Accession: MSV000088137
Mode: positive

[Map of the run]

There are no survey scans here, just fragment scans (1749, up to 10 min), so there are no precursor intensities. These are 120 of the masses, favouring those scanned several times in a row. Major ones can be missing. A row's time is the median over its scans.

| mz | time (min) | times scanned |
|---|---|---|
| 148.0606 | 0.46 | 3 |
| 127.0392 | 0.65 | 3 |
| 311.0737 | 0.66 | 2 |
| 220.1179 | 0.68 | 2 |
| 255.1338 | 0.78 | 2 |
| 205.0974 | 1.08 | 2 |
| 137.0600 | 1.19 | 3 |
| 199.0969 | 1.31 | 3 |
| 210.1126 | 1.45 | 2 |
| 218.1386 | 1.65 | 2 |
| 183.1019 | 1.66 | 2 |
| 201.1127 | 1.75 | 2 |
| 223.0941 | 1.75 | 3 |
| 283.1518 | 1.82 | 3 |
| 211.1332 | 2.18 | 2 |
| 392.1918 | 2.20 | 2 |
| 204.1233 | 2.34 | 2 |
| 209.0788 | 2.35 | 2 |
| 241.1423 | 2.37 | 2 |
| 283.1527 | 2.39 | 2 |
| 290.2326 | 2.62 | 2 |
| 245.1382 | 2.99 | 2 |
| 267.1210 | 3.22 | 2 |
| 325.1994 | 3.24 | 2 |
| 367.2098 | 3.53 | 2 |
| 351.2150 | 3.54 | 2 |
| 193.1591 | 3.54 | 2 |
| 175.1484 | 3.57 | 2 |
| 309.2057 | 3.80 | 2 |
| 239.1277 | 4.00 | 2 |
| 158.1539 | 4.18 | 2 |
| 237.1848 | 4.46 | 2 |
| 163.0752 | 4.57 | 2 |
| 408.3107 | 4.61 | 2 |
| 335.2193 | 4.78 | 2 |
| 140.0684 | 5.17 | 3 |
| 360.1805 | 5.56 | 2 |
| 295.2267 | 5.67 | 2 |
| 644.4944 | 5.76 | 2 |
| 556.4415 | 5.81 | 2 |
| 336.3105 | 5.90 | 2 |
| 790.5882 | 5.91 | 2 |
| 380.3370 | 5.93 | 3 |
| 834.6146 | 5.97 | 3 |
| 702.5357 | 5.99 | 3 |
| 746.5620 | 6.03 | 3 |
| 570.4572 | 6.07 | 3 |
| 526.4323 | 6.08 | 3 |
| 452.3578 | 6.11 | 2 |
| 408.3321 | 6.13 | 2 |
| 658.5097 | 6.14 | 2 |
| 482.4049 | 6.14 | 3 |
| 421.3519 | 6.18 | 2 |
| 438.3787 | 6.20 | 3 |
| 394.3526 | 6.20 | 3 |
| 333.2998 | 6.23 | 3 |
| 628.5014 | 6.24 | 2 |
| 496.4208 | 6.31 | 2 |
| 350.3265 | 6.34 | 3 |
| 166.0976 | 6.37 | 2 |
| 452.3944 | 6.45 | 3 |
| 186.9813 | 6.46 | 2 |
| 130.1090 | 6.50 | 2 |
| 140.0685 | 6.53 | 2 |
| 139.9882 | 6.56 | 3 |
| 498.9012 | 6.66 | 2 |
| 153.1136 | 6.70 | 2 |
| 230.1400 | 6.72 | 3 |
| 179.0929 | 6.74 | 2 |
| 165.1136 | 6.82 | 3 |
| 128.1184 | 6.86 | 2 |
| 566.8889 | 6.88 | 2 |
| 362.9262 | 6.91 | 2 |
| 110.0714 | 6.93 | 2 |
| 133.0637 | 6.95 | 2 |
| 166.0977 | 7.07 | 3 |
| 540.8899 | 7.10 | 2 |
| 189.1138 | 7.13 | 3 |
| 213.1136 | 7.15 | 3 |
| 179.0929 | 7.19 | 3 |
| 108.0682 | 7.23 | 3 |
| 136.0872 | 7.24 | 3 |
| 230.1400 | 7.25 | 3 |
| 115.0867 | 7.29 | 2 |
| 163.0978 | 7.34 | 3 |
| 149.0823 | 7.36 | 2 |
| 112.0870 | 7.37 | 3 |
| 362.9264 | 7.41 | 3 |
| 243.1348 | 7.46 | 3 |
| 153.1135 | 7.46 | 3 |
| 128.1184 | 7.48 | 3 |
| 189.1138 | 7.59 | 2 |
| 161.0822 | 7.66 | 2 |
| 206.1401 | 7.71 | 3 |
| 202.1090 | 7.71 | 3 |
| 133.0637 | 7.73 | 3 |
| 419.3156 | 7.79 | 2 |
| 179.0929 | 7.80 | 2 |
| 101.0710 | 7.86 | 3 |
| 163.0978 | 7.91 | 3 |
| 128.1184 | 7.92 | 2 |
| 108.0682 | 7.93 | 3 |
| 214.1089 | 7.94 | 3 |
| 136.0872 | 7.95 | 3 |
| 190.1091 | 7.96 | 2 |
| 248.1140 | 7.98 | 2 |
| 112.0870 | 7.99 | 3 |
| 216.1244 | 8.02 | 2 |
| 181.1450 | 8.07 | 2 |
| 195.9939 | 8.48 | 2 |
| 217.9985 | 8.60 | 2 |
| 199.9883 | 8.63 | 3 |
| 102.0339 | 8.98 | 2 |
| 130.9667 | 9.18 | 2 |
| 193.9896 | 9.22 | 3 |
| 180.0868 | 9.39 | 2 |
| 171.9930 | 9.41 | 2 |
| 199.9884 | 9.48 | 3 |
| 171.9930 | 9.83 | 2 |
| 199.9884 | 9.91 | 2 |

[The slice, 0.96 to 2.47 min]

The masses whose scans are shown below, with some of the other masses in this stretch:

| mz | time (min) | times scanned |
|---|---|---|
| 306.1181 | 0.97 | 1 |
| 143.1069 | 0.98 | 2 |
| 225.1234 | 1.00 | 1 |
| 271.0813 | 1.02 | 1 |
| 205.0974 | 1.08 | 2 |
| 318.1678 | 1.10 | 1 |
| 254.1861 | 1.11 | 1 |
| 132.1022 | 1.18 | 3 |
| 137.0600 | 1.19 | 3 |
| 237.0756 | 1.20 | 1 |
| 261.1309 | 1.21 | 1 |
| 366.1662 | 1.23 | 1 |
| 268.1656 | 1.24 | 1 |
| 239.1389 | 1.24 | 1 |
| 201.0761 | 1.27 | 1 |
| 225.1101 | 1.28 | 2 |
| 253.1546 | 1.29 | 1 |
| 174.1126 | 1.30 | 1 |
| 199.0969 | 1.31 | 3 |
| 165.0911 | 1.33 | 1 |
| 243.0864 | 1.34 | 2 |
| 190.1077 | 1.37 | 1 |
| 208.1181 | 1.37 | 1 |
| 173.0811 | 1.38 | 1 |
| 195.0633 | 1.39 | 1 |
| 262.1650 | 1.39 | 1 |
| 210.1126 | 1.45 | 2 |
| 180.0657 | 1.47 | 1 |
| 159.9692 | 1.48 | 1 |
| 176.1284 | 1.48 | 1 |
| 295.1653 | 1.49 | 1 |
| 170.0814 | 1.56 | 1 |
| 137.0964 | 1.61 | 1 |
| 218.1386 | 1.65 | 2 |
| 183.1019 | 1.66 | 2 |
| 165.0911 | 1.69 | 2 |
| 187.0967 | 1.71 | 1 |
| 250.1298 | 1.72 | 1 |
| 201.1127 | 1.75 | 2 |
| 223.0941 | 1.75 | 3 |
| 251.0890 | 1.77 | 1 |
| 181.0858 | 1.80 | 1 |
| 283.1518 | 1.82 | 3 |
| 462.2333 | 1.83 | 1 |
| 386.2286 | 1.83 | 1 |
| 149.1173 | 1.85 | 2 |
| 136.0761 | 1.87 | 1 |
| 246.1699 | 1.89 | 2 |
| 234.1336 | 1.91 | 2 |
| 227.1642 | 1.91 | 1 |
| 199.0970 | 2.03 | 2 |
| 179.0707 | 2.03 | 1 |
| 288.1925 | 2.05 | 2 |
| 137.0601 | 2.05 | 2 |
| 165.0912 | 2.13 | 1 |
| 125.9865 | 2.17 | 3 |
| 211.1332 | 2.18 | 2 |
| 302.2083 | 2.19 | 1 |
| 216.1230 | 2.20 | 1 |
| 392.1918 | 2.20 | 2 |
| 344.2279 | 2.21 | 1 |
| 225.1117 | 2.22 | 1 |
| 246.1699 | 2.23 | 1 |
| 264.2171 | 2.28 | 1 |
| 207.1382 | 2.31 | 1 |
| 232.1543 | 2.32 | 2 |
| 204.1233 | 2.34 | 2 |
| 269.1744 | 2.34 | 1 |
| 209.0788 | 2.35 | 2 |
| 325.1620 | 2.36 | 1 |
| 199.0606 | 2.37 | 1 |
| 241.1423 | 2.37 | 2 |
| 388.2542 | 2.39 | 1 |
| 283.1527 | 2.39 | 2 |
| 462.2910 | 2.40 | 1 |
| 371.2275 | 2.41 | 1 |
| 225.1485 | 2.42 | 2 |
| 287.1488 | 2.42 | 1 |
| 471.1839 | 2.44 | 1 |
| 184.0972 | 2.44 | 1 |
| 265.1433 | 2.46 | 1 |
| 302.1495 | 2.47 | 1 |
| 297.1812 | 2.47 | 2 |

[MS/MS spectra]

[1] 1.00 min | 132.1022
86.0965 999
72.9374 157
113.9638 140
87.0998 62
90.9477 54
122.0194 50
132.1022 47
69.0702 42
Ion C6H14NO2+, likely [M+H]+ of C6H13NO2; structure open. (p = 0.99). Class: Carboxylic acids and derivatives.
Peak assignments:
  132.1022: C6H14NO2+ (precursor)
  86.0965: C5H12N+ (CH2O2 lost)
  69.0702: C5H9+ (CH5NO2 lost)
Chance of each structure for C6H13NO2 [M+H]+:
  Leucine, CC(C)CC(N)C(=O)O, p=23%
  Isoleucine, CCC(C)C(N)C(=O)O, p=12%
  Norleucine, CCCCC(N)C(=O)O, p=5%
  not listed, p=60%

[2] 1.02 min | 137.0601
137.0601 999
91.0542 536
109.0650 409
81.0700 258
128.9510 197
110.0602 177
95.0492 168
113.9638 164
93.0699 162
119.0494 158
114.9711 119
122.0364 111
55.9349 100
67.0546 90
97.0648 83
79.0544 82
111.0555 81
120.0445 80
Composition C8H9O2+; not identified further. (p = 1.00).
Peak assignments:
  137.0601: C8H9O2+ (precursor)
  122.0364: C7H6O2+•
  119.0494: C8H7O+ (H2O lost)
  109.0650: C7H9O+ (CO lost)
  95.0492: C6H7O+ (C2H2O lost)
  93.0699: C7H9+ (CO2 lost)
  91.0542: C7H7+ (CH2O2 lost)
  81.0700: C6H9+ (C2O2 lost)
  79.0544: C6H7+ (C2H2O2 lost)
  67.0546: C5H7+ (C3H2O2 lost)

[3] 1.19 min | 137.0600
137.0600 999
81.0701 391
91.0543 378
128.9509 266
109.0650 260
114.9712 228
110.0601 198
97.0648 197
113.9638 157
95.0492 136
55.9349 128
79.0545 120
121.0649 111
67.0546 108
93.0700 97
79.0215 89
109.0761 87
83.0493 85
Composition C8H9O2+; not identified further.

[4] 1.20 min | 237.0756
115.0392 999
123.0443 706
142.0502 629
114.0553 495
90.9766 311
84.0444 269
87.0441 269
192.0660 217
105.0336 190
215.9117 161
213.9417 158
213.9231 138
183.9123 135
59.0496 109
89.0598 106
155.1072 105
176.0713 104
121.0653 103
Tentative composition C12H13O5+.

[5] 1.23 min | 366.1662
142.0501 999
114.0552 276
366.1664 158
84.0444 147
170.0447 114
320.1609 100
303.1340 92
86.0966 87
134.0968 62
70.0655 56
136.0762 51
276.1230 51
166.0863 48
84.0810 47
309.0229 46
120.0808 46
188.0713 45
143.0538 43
Ion C17H24N3O6+, likely [M+H]+ of C17H23N3O6; structure open. A better scan would help confirm this. (p = 0.82).
Peak assignments:
  366.1664: C17H24N3O6+ (precursor)
  320.1609: C16H22N3O4+ (CH2O2 lost)
  303.1340: C16H19N2O4+ (CH5NO2 lost)
  276.1230: C15H18NO4+ (C2H6N2O2 lost)
  188.0713: C11H10NO2+
  170.0447: C7H8NO4+
  166.0863: C9H12NO2+
  142.0501: C6H8NO3+
  136.0762: C8H10NO+
  134.0968: C9H12N+
  120.0808: C8H10N+
  114.0552: C5H8NO2+
  86.0966: C5H12N+
  84.0810: C5H10N+
  84.0444: C4H6NO+
  70.0655: C4H8N+
Chance of each structure for C17H23N3O6 [M+H]+:
  Glu-Phe-Ala, CC(NC(=O)C(Cc1ccccc1)NC(=O)C(N)CCC(=O)O)C(=O)O, p=43%
  not listed, p=57%

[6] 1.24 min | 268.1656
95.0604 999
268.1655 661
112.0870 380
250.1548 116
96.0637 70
Ion C13H22N3O3+, likely [M+H]+ of C13H21N3O3; structure open. (p = 0.98). Class: Fatty Acyls.
Peak assignments:
  268.1655: C13H22N3O3+ (precursor)
  250.1548: C13H20N3O2+ (H2O lost)
  112.0870: C5H10N3+
  95.0604: C5H7N2+
Chance of each structure for C13H21N3O3 [M+H]+:
  O=C(O)CCCCCCC(=O)NCCc1cnc[nH]1 (in silico), p=18%
  not listed, p=82%

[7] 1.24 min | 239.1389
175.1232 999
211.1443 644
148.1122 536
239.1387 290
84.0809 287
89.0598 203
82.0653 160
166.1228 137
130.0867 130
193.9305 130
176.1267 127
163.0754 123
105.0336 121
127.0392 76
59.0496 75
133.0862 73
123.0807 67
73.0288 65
Composition C12H19N2O3+; not identified further. (p = 0.98).
Peak assignments:
  239.1387: C12H19N2O3+ (precursor)
  211.1443: C11H19N2O2+ (CO lost)
  175.1232: C11H15N2+ (CH2O2 + H2O lost)
  166.1228: C10H16NO+ (C2H3NO2 lost)
  163.0754: C10H11O2+ (C2H8N2O lost)
  148.1122: C10H14N+ (C2H5NO3 lost)
  130.0867: C6H12NO2+
  127.0392: C6H7O3+
  123.0807: C8H11O+
  105.0336: C7H5O+
  84.0809: C5H10N+
  82.0653: C5H8N+
  73.0288: C3H5O2+
  59.0496: C3H7O+

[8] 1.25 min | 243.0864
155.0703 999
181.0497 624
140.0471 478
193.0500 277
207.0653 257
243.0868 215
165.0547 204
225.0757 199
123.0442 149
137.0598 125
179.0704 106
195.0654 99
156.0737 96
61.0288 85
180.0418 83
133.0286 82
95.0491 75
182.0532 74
Ion C11H15O6+, likely [M+H]+ of C11H14O6; structure open. (p = 0.97). Class: Organooxygen compounds.
Peak assignments:
  243.0868: C11H15O6+ (precursor)
  225.0757: C11H13O5+ (H2O lost)
  207.0653: C11H11O4+ (2 H2O lost)
  195.0654: C10H11O4+ (CH4O2 lost)
  193.0500: C10H9O4+
  181.0497: C9H9O4+ (C2H6O2 lost)
  179.0704: C10H11O3+ (CH2O2 + H2O lost)
  165.0547: C9H9O3+ (C2H6O3 lost)
  155.0703: C8H11O3+ (C3H4O3 lost)
  140.0471: C7H8O3+•
  137.0598: C8H9O2+
  133.0286: C8H5O2+
  123.0442: C7H7O2+
  95.0491: C6H7O+
  61.0288: C2H5O2+
Chance of each structure for C11H14O6 [M+H]+:
  2,3-dihydroxy-1-(4-hydroxy-3,5-dimethoxyphenyl)propan-1-one, COc1cc(C(=O)C(O)CO)cc(OC)c1O, p=48%
  methyl 2-hydroxy-2-(4-hydroxy-3,5-dimethoxyphenyl)acetate, COC(=O)C(O)c1cc(OC)c(O)c(OC)c1, p=4%
  not listed, p=48%

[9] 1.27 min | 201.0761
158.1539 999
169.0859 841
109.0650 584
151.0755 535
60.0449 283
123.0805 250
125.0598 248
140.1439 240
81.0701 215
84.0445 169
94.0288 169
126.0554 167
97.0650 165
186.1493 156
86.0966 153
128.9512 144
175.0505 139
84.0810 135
Fragments with one fitting formula: 151.0755 C9H11O2+, 126.0554 C6H8NO2+, 125.0598 C7H9O2+, 123.0805 C8H11O+, 109.0650 C7H9O+, 97.0650 C6H9O+, 94.0288 C5H4NO+, 84.0445 C4H6NO+, 81.0701 C6H9+, 60.0449 C2H6NO+. Often a marker: 84.0445 (glutamate or glutamine fragment); isomers are possible.

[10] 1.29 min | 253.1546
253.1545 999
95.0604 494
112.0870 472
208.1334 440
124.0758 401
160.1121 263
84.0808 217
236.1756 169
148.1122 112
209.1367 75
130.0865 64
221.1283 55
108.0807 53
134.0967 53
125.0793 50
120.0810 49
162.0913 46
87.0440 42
Tentative composition C13H21N2O3+. A better scan would help confirm this. (p = 0.75).
Peak assignments:
  253.1545: C13H21N2O3+ (precursor)
  221.1283: C12H17N2O2+ (CH4O lost)
  208.1334: C12H18NO2+ (CH3NO lost)
  162.0913: C10H12NO+ (C3H9NO2 lost)
  160.1121: C11H14N+ (C2H7NO3 lost)
  148.1122: C10H14N+
  134.0967: C9H12N+
  130.0865: C6H12NO2+
  124.0758: C7H10NO+
  120.0810: C8H10N+
  108.0807: C7H10N+
  95.0604: C5H7N2+
  87.0440: C4H7O2+
  84.0808: C5H10N+

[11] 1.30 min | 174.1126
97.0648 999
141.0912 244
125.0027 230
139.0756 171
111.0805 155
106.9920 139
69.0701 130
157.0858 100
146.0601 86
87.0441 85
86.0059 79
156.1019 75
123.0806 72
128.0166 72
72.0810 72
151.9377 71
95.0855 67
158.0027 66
Ion C8H16NO3+, likely [M+NH4]+ of C8H12O3; structure open. (p = 0.79).
Peak assignments:
  157.0858: C8H13O3+ (NH3 lost)
  156.1019: C8H14NO2+ (H2O lost)
  139.0756: C8H11O2+ (H2O + NH3 lost)
  111.0805: C7H11O+ (CH5NO2 lost)
  97.0648: C6H9O+ (C2H7NO2 lost)
  95.0855: C7H11+ (CH5NO3 lost)
  87.0441: C4H7O2+ (C4H9NO lost)
  69.0701: C5H9+

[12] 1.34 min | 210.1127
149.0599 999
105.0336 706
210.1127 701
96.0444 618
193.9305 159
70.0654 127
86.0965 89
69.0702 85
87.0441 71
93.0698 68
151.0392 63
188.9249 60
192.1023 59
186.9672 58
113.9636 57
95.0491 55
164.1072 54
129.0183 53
Composition C11H16NO3+; not identified further. (p = 0.96).
Peak assignments:
  210.1127: C11H16NO3+ (precursor)
  192.1023: C11H14NO2+ (H2O lost)
  164.1072: C10H14NO+ (CH2O2 lost)
  151.0392: C8H7O3+ (C3H9N lost)
  149.0599: C9H9O2+ (C2H7NO lost)
  105.0336: C7H5O+
  96.0444: C5H6NO+
  95.0491: C6H7O+
  93.0698: C7H9+
  87.0441: C4H7O2+
  86.0965: C5H12N+
  70.0654: C4H8N+
  69.0702: C5H9+
Chance of each structure for C11H15NO3 [M+H]+:
  N,N-bis(2-hydroxyethyl)benzamide, O=C(c1ccccc1)N(CCO)CCO, p=22%
  not listed, p=78%

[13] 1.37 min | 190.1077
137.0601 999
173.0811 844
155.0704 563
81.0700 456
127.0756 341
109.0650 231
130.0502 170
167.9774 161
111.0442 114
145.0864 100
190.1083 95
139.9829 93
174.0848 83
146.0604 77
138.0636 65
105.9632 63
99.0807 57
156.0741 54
Ion C8H16NO4+, likely [M+NH4]+ of C8H12O4; structure open. (p = 0.94).
Peak assignments:
  190.1083: C8H16NO4+ (precursor)
  173.0811: C8H13O4+ (NH3 lost)
  155.0704: C8H11O3+ (H2O + NH3 lost)
  145.0864: C7H13O3+ (CH3NO lost)
  137.0601: C8H9O2+ (2 H2O + NH3 lost)
  127.0756: C7H11O2+ (CH5NO2 lost)
  111.0442: C6H7O2+
  109.0650: C7H9O+
  99.0807: C6H11O+ (C2H5NO3 lost)
  81.0700: C6H9+

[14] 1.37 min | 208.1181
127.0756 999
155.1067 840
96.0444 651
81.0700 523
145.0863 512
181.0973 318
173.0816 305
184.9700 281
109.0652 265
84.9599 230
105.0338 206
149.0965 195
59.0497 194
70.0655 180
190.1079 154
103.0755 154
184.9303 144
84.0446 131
Composition C8H18NO5+; not identified further. (p = 0.97).
Peak assignments:
  190.1079: C8H16NO4+ (H2O lost)
  173.0816: C8H13O4+ (H2O + NH3 lost)
  145.0863: C7H13O3+ (CH5NO2 lost)
  127.0756: C7H11O2+
  109.0652: C7H9O+
  105.0338: C7H5O+
  103.0755: C5H11O2+
  81.0700: C6H9+
  59.0497: C3H7O+

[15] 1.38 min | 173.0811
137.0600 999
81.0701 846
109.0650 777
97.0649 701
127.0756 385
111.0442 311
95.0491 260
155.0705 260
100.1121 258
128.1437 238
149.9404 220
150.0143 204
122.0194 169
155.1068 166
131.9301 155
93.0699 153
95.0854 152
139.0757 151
Elutes with scan 13, and together they fit one molecule, C8H12O4, as [M+NH4]+ there and [M+H]+ here. The ion is then C8H13O4+.
Peak assignments:
  155.0705: C8H11O3+ (H2O lost)
  137.0600: C8H9O2+ (2 H2O lost)
  127.0756: C7H11O2+ (CH2O2 lost)
  111.0442: C6H7O2+ (C2H6O2 lost)
  109.0650: C7H9O+ (CH2O2 + H2O lost)
  97.0649: C6H9O+ (C2H4O3 lost)
  95.0854: C7H11+ (CH2O4 lost)
  95.0491: C6H7O+ (C2H6O3 lost)
  93.0699: C7H9+ (CH4O4 lost)
  81.0701: C6H9+ (C2H4O4 lost)

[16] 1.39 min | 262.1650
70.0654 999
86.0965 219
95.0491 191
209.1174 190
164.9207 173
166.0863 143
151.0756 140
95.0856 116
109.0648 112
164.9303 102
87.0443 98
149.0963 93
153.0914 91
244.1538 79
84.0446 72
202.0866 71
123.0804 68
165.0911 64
Composition C12H24NO5+; not identified further. (p = 0.98).
Peak assignments:
  244.1538: C12H22NO4+ (H2O lost)
  209.1174: C12H17O3+ (2 H2O + NH3 lost)
  166.0863: C9H12NO2+
  165.0911: C10H13O2+
  153.0914: C9H13O2+
  151.0756: C9H11O2+
  149.0963: C10H13O+
  123.0804: C8H11O+
  109.0648: C7H9O+
  95.0856: C7H11+
  95.0491: C6H7O+
  87.0443: C4H7O2+

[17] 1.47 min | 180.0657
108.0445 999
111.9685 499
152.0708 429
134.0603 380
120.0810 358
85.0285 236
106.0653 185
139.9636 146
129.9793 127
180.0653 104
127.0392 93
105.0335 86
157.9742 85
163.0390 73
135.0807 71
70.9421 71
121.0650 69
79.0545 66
Composition C9H10NO3+; not identified further. (p = 0.98).
Peak assignments:
  180.0653: C9H10NO3+ (precursor)
  163.0390: C9H7O3+ (NH3 lost)
  152.0708: C8H10NO2+ (CO lost)
  134.0603: C8H8NO+ (CH2O2 lost)
  127.0392: C6H7O3+ (C3H3N lost)
  121.0650: C8H9O+ (CHNO2 lost)
  108.0445: C6H6NO+ (C3H4O2 lost)
  106.0653: C7H8N+ (C2H2O3 lost)
  105.0335: C7H5O+ (C2H5NO2 lost)
  85.0285: C4H5O2+ (C5H5NO lost)
  79.0545: C6H7+
Chance of each structure:
  2-[2-formyl-5-(hydroxymethyl)pyrrol-1-yl]propanoic acid, CC(C(=O)O)n1c(C=O)ccc1CO as [M+H-H2O]+ (in silico), p=9%
  CC1C(=O)OCc2ccc(C=O)n21 as [M+H]+, p=8%
  not listed, p=83%

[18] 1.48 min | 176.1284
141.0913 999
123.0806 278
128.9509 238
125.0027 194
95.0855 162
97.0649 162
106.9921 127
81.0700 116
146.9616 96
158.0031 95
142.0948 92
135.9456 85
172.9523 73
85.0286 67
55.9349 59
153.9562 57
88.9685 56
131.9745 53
Ion C8H18NO3+, likely [M+NH4]+ of C8H14O3; structure open. (p = 0.93).
Peak assignments:
  141.0913: C8H13O2+ (H2O + NH3 lost)
  123.0806: C8H11O+ (2 H2O + NH3 lost)
  97.0649: C6H9O+
  95.0855: C7H11+
  85.0286: C4H5O2+
  81.0700: C6H9+
Chance of each structure for C8H14O3 [M+NH4]+:
  5-ethyl-5-[(1R)-1-hydroxyethyl]oxolan-2-one, CCC1(C(C)O)CCC(=O)O1, p=5%
  4-ethyl-5-oxohexanoic acid, CCC(CCC(=O)O)C(C)=O, p=5%
  6-(1-hydroxyethyl)-5-methyloxan-2-one, CC(O)C1OC(=O)CCC1C, p=4%
  not listed, p=86%

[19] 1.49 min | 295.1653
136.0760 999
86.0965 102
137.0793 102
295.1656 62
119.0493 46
[M+H]+ of C15H22N2O4: H-Tyr-Leu-OH, CC(C)CC(NC(=O)C(N)Cc1ccc(O)cc1)C(=O)O, or an isomer much like it. (p = 0.93). Class: Carboxylic acids and derivatives.
Peak assignments:
  295.1656: C15H23N2O4+ (precursor)
  136.0760: C8H10NO+
  119.0493: C8H7O+
  86.0965: C5H12N+
Chance of each structure for C15H22N2O4 [M+H]+:
  H-Tyr-Leu-OH, CC(C)CC(NC(=O)C(N)Cc1ccc(O)cc1)C(=O)O, p=34%
  H-Tyr-Ile-OH, CCC(C)C(NC(=O)C(N)Cc1ccc(O)cc1)C(=O)O, p=9%
  not listed, p=57%

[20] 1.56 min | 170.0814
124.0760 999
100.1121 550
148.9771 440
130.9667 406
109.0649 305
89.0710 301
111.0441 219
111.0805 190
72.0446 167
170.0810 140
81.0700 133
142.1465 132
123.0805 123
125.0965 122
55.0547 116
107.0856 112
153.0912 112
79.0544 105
Composition C8H12NO3+; not identified further. (p = 0.99).
Peak assignments:
  170.0810: C8H12NO3+ (precursor)
  124.0760: C7H10NO+ (CH2O2 lost)
  111.0805: C7H11O+ (CHNO2 lost)
  111.0441: C6H7O2+ (C2H5NO lost)
  109.0649: C7H9O+ (CH3NO2 lost)
  81.0700: C6H9+ (C2H3NO3 lost)
  79.0544: C6H7+ (C2H5NO3 lost)
  72.0446: C3H6NO+ (C5H6O2 lost)
  55.0547: C4H7+

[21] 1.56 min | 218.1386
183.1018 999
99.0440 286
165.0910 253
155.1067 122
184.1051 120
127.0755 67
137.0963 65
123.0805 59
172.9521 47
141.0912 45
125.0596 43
Ion C10H20NO4+, likely [M+NH4]+ of C10H16O4; structure open. (p = 0.99).
Peak assignments:
  183.1018: C10H15O3+ (H2O + NH3 lost)
  165.0910: C10H13O2+ (2 H2O + NH3 lost)
  155.1067: C9H15O2+ (CH5NO2 lost)
  141.0912: C8H13O2+ (C2H7NO2 lost)
  137.0963: C9H13O+
  127.0755: C7H11O2+ (C3H9NO2 lost)
  125.0596: C7H9O2+
  123.0805: C8H11O+
  99.0440: C5H7O2+
Chance of each structure for C10H16O4 [M+NH4]+:
  6,9-dioxo-decanoic acid, CC(=O)CCC(=O)CCCCC(=O)O, p=18%
  not listed, p=82%

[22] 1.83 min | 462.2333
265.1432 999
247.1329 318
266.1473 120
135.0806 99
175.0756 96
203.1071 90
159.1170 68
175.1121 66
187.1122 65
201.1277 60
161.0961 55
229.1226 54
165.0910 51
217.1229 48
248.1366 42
Ion C21H36NO10+, likely [M+NH4]+ of C21H32O10; structure open. (p = 0.97). Class: Prenol lipids.
Peak assignments:
  265.1432: C15H21O4+
  247.1329: C15H19O3+
  229.1226: C15H17O2+
  217.1229: C14H17O2+
  203.1071: C13H15O2+
  201.1277: C14H17O+
  187.1122: C13H15O+
  175.1121: C12H15O+
  175.0756: C11H11O2+
  165.0910: C10H13O2+
  161.0961: C11H13O+
  159.1170: C12H15+
  135.0806: C9H11O+
Chance of each structure for C21H32O10 [M+NH4]+:
  dihydrophaseic acid 4-O-glucoside, CC(C=CC1(O)C2(C)COC1(C)CC(OC1OC(CO)C(O)C(O)C1O)C2)=CC(=O)O, p=27%
  CC1C2(OC3OC(CO)C(O)C(O)C3O)CC34CC(=O)OC3(CC(O)C4C)C1(C)CO2, p=5%
  not listed, p=68%

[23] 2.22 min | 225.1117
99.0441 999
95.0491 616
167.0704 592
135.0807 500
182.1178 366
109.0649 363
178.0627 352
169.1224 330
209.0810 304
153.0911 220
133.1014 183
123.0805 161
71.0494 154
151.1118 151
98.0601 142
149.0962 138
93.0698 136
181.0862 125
Composition C12H17O4+; not identified further. (p = 0.99).
Peak assignments:
  209.0810: C11H13O4+ (CH4 lost)
  181.0862: C10H13O3+ (C2H4O lost)
  178.0627: C10H10O3+•
  169.1224: C10H17O2+ (C2O2 lost)
  167.0704: C9H11O3+ (C3H6O lost)
  153.0911: C9H13O2+ (C3H4O2 lost)
  151.1118: C10H15O+ (C2H2O3 lost)
  149.0962: C10H13O+ (C2H4O3 lost)
  135.0807: C9H11O+ (C3H6O3 lost)
  133.1014: C10H13+ (C2H4O4 lost)
  123.0805: C8H11O+
  109.0649: C7H9O+
  99.0441: C5H7O2+
  95.0491: C6H7O+
  93.0698: C7H9+
  71.0494: C4H7O+

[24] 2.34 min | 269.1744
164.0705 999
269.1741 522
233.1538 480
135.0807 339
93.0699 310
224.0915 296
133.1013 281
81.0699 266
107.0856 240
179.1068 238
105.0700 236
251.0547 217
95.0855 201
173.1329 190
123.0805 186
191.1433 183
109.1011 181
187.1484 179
Mass differences fit 2 H2O to 233.1538. Fragments with one fitting formula: 135.0807 C9H11O+, 133.1013 C10H13+, 123.0805 C8H11O+, 109.1011 C8H13+, 107.0856 C8H11+, 105.0700 C8H9+, 95.0855 C7H11+, 93.0699 C7H9+, 81.0699 C6H9+.

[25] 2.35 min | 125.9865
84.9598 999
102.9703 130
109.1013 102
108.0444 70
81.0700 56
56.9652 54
Reads as calcium adduct ion (CaC3H4NO2+). (p = 0.65)

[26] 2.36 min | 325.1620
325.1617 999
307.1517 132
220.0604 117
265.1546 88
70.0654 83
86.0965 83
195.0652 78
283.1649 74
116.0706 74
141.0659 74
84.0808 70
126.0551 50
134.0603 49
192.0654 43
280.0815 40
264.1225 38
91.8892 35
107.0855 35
Mass differences fit H2O to 307.1517. Fragments with one fitting formula: 141.0659 C6H9N2O2+, 126.0551 C6H8NO2+, 116.0706 C5H10NO2+, 107.0855 C8H11+, 86.0965 C5H12N+, 84.0808 C5H10N+, 70.0654 C4H8N+. Often a marker: 86.0965 (leucine or isoleucine immonium), 84.0808 (lysine or pipecolate immonium), 70.0654 (proline immonium); isomers are possible.

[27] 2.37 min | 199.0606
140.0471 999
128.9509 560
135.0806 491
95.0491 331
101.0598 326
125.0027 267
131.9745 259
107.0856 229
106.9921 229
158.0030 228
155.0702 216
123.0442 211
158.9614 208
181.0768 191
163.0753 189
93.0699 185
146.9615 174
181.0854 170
[M+H]+ of C9H10O5; a weak lead is Syringic acid, COc1cc(C(=O)O)cc(OC)c1O or something close to it.

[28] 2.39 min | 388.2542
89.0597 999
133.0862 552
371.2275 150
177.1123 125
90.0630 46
Likely Octaethylene glycol, OCCOCCOCCOCCOCCOCCOCCOCCO (C16H34O9, [M+NH4]+). (p = 0.90). Class: Organooxygen compounds.
Peak assignments:
  371.2275: C16H35O9+ (NH3 lost)
  177.1123: C8H17O4+
  133.0862: C6H13O3+
  89.0597: C4H9O2+
Chance of each structure for C16H34O9 [M+NH4]+:
  Octaethylene glycol, OCCOCCOCCOCCOCCOCCOCCOCCO, p=90%
  not listed, p=10%

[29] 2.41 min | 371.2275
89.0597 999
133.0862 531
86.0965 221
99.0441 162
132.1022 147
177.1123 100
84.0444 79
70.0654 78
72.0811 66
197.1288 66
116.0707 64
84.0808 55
Elutes with scan 28, and the two masses fit one molecule, C16H34O9, as [M+NH4]+ there and [M+H]+ here. Going by this scan only: Fragments with one fitting formula: 133.0862 C6H13O3+, 132.1022 C6H14NO2+, 116.0707 C5H10NO2+, 99.0441 C5H7O2+, 89.0597 C4H9O2+, 86.0965 C5H12N+, 84.0808 C5H10N+, 84.0444 C4H6NO+, 72.0811 C4H10N+, 70.0654 C4H8N+. Often a marker: 133.0862 (polyethylene glycol unit), 89.0597 (polyethylene glycol unit), 86.0965 (leucine or isoleucine immonium); isomers are possible.

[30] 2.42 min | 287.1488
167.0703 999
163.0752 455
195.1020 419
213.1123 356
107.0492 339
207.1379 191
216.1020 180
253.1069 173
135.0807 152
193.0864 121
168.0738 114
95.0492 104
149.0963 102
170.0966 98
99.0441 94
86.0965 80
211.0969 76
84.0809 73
Ion C14H23O6+, likely [M+H]+ of C14H22O6; structure open. (p = 0.84).
Peak assignments:
  253.1069: C13H17O5+
  213.1123: C11H17O4+ (C3H6O2 lost)
  211.0969: C11H15O4+ (C3H8O2 lost)
  207.1379: C13H19O2+ (CH4O4 lost)
  195.1020: C11H15O3+ (C3H8O3 lost)
  193.0864: C11H13O3+
  167.0703: C9H11O3+
  149.0963: C10H13O+
  135.0807: C9H11O+
  107.0492: C7H7O+
  99.0441: C5H7O2+
  95.0492: C6H7O+
Chance of each structure for C14H22O6 [M+H]+:
  COc1cc(CCCO)cc(OC)c1OC(CO)CO, p=13%
  not listed, p=87%

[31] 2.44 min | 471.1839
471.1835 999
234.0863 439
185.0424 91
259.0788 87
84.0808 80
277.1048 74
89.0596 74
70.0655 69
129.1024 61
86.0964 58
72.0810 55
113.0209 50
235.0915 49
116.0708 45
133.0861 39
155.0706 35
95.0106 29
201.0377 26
Fragments with one fitting formula: 155.0706 C8H11O3+, 133.0861 C6H13O3+, 129.1024 C6H13N2O+, 116.0708 C5H10NO2+, 89.0596 C4H9O2+, 86.0964 C5H12N+, 84.0808 C5H10N+, 72.0810 C4H10N+, 70.0655 C4H8N+. Often a marker: 89.0596 (polyethylene glycol unit), 84.0808 (lysine or pipecolate immonium), 70.0655 (proline immonium); isomers are possible.

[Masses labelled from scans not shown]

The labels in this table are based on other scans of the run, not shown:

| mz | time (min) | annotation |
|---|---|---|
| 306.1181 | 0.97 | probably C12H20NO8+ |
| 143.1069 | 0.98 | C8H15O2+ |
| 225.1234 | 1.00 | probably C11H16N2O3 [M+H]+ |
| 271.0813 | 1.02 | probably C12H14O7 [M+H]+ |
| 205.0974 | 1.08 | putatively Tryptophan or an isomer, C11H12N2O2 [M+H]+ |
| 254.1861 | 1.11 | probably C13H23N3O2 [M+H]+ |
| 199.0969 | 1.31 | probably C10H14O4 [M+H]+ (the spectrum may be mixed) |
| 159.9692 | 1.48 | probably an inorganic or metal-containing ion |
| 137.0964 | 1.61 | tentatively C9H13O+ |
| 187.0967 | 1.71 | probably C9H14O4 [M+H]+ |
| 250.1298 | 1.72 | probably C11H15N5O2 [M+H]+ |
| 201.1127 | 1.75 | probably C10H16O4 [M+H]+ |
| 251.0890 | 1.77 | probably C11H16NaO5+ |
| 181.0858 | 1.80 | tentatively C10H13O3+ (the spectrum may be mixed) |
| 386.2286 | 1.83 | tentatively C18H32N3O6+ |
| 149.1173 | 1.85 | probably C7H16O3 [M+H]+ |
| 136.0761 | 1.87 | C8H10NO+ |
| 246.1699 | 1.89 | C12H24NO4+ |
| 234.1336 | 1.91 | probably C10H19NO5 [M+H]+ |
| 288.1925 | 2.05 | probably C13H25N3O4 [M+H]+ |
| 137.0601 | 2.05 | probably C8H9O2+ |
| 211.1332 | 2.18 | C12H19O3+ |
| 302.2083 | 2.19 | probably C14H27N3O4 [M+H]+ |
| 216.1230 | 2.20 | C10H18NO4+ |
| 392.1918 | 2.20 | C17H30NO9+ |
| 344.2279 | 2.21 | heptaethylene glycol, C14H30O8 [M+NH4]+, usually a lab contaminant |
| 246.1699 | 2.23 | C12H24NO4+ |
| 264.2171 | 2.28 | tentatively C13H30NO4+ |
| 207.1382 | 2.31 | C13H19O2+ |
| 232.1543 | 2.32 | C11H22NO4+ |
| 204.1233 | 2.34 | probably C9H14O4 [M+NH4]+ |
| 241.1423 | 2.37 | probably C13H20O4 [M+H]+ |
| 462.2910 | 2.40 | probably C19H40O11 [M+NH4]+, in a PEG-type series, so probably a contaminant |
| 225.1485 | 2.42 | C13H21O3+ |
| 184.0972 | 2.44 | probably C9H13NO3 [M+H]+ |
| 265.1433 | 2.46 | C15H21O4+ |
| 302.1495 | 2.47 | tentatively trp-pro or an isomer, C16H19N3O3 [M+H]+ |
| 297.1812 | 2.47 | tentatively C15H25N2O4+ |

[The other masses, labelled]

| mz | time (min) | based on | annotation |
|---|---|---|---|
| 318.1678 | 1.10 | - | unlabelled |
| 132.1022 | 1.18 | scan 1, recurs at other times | probably C6H13NO2 [M+H]+ (perhaps background, or a peak's tail) |
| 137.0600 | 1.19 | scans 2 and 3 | C8H9O2+ |
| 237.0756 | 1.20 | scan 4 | tentatively C12H13O5+ |
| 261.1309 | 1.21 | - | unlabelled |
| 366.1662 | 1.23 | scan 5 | probably C17H23N3O6 [M+H]+ |
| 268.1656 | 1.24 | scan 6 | probably C13H21N3O3 [M+H]+ |
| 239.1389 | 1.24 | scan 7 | C12H19N2O3+ |
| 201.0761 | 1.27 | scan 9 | unlabelled |
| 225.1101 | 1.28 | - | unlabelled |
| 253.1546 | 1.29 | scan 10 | tentatively C13H21N2O3+ |
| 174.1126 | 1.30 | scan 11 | probably C8H12O3 [M+NH4]+ |
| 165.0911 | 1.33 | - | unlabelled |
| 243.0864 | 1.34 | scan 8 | probably C11H14O6 [M+H]+ |
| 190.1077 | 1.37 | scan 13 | probably C8H12O4 [M+NH4]+ |
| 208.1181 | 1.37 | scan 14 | C8H18NO5+ |
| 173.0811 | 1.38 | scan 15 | C8H13O4+ |
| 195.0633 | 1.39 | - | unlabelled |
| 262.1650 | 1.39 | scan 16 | C12H24NO5+ |
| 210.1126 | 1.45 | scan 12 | C11H16NO3+ |
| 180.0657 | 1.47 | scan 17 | C9H10NO3+ |
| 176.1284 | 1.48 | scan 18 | probably C8H14O3 [M+NH4]+ |
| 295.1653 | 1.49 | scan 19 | H-Tyr-Leu-OH or an isomer, C15H22N2O4 [M+H]+ |
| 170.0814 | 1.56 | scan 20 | C8H12NO3+ |
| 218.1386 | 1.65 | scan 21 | probably C10H16O4 [M+NH4]+ |
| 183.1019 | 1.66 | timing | probably [M+H-H2O]+ of the molecule that gives 218.1386 (C10H16O4) |
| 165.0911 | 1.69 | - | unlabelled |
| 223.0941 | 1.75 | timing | probably [M+Na]+ of the molecule that gives 201.1127 (C10H16O4) |
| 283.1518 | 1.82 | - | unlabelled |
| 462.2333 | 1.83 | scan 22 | probably C21H32O10 [M+NH4]+ |
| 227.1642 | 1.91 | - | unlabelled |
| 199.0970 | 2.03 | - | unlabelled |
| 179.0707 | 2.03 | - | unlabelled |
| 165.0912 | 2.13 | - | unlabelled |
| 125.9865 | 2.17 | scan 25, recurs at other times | probably a calcium adduct ion (perhaps background, or a peak's tail) |
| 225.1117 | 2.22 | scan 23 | C12H17O4+ |
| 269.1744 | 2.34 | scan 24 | unlabelled |
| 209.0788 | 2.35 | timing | probably [M+Na]+ of the molecule that gives 204.1233 (C9H14O4) |
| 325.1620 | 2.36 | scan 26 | unlabelled |
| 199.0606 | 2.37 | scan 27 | tentatively Syringic acid or an isomer, C9H10O5 [M+H]+ |
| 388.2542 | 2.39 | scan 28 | likely Octaethylene glycol, C16H34O9 [M+NH4]+, usually a lab contaminant |
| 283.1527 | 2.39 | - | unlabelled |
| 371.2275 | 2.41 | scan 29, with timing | probably [M+H]+ of the molecule that gives 388.2542 (likely Octaethylene glycol), usually a lab contaminant |
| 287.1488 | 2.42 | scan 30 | probably C14H22O6 [M+H]+ |
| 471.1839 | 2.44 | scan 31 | unlabelled |

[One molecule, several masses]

- At 1.65 min, 2 masses probably come from one molecule, C10H16O4: 218.1386 [M+NH4]+ and 183.1019 [M+H-H2O]+.
- At 1.75 min, 2 masses probably come from one molecule, C10H16O4: 201.1127 [M+H]+ and 223.0941 [M+Na]+.
- At 2.34 min, 2 masses probably come from one molecule, C9H14O4: 204.1233 [M+NH4]+ and 209.0788 [M+Na]+.
- At 2.39 min, 2 masses probably come from one molecule, likely Octaethylene glycol (C16H34O9), usually a lab contaminant: 388.2542 [M+NH4]+ and 371.2275 [M+H]+.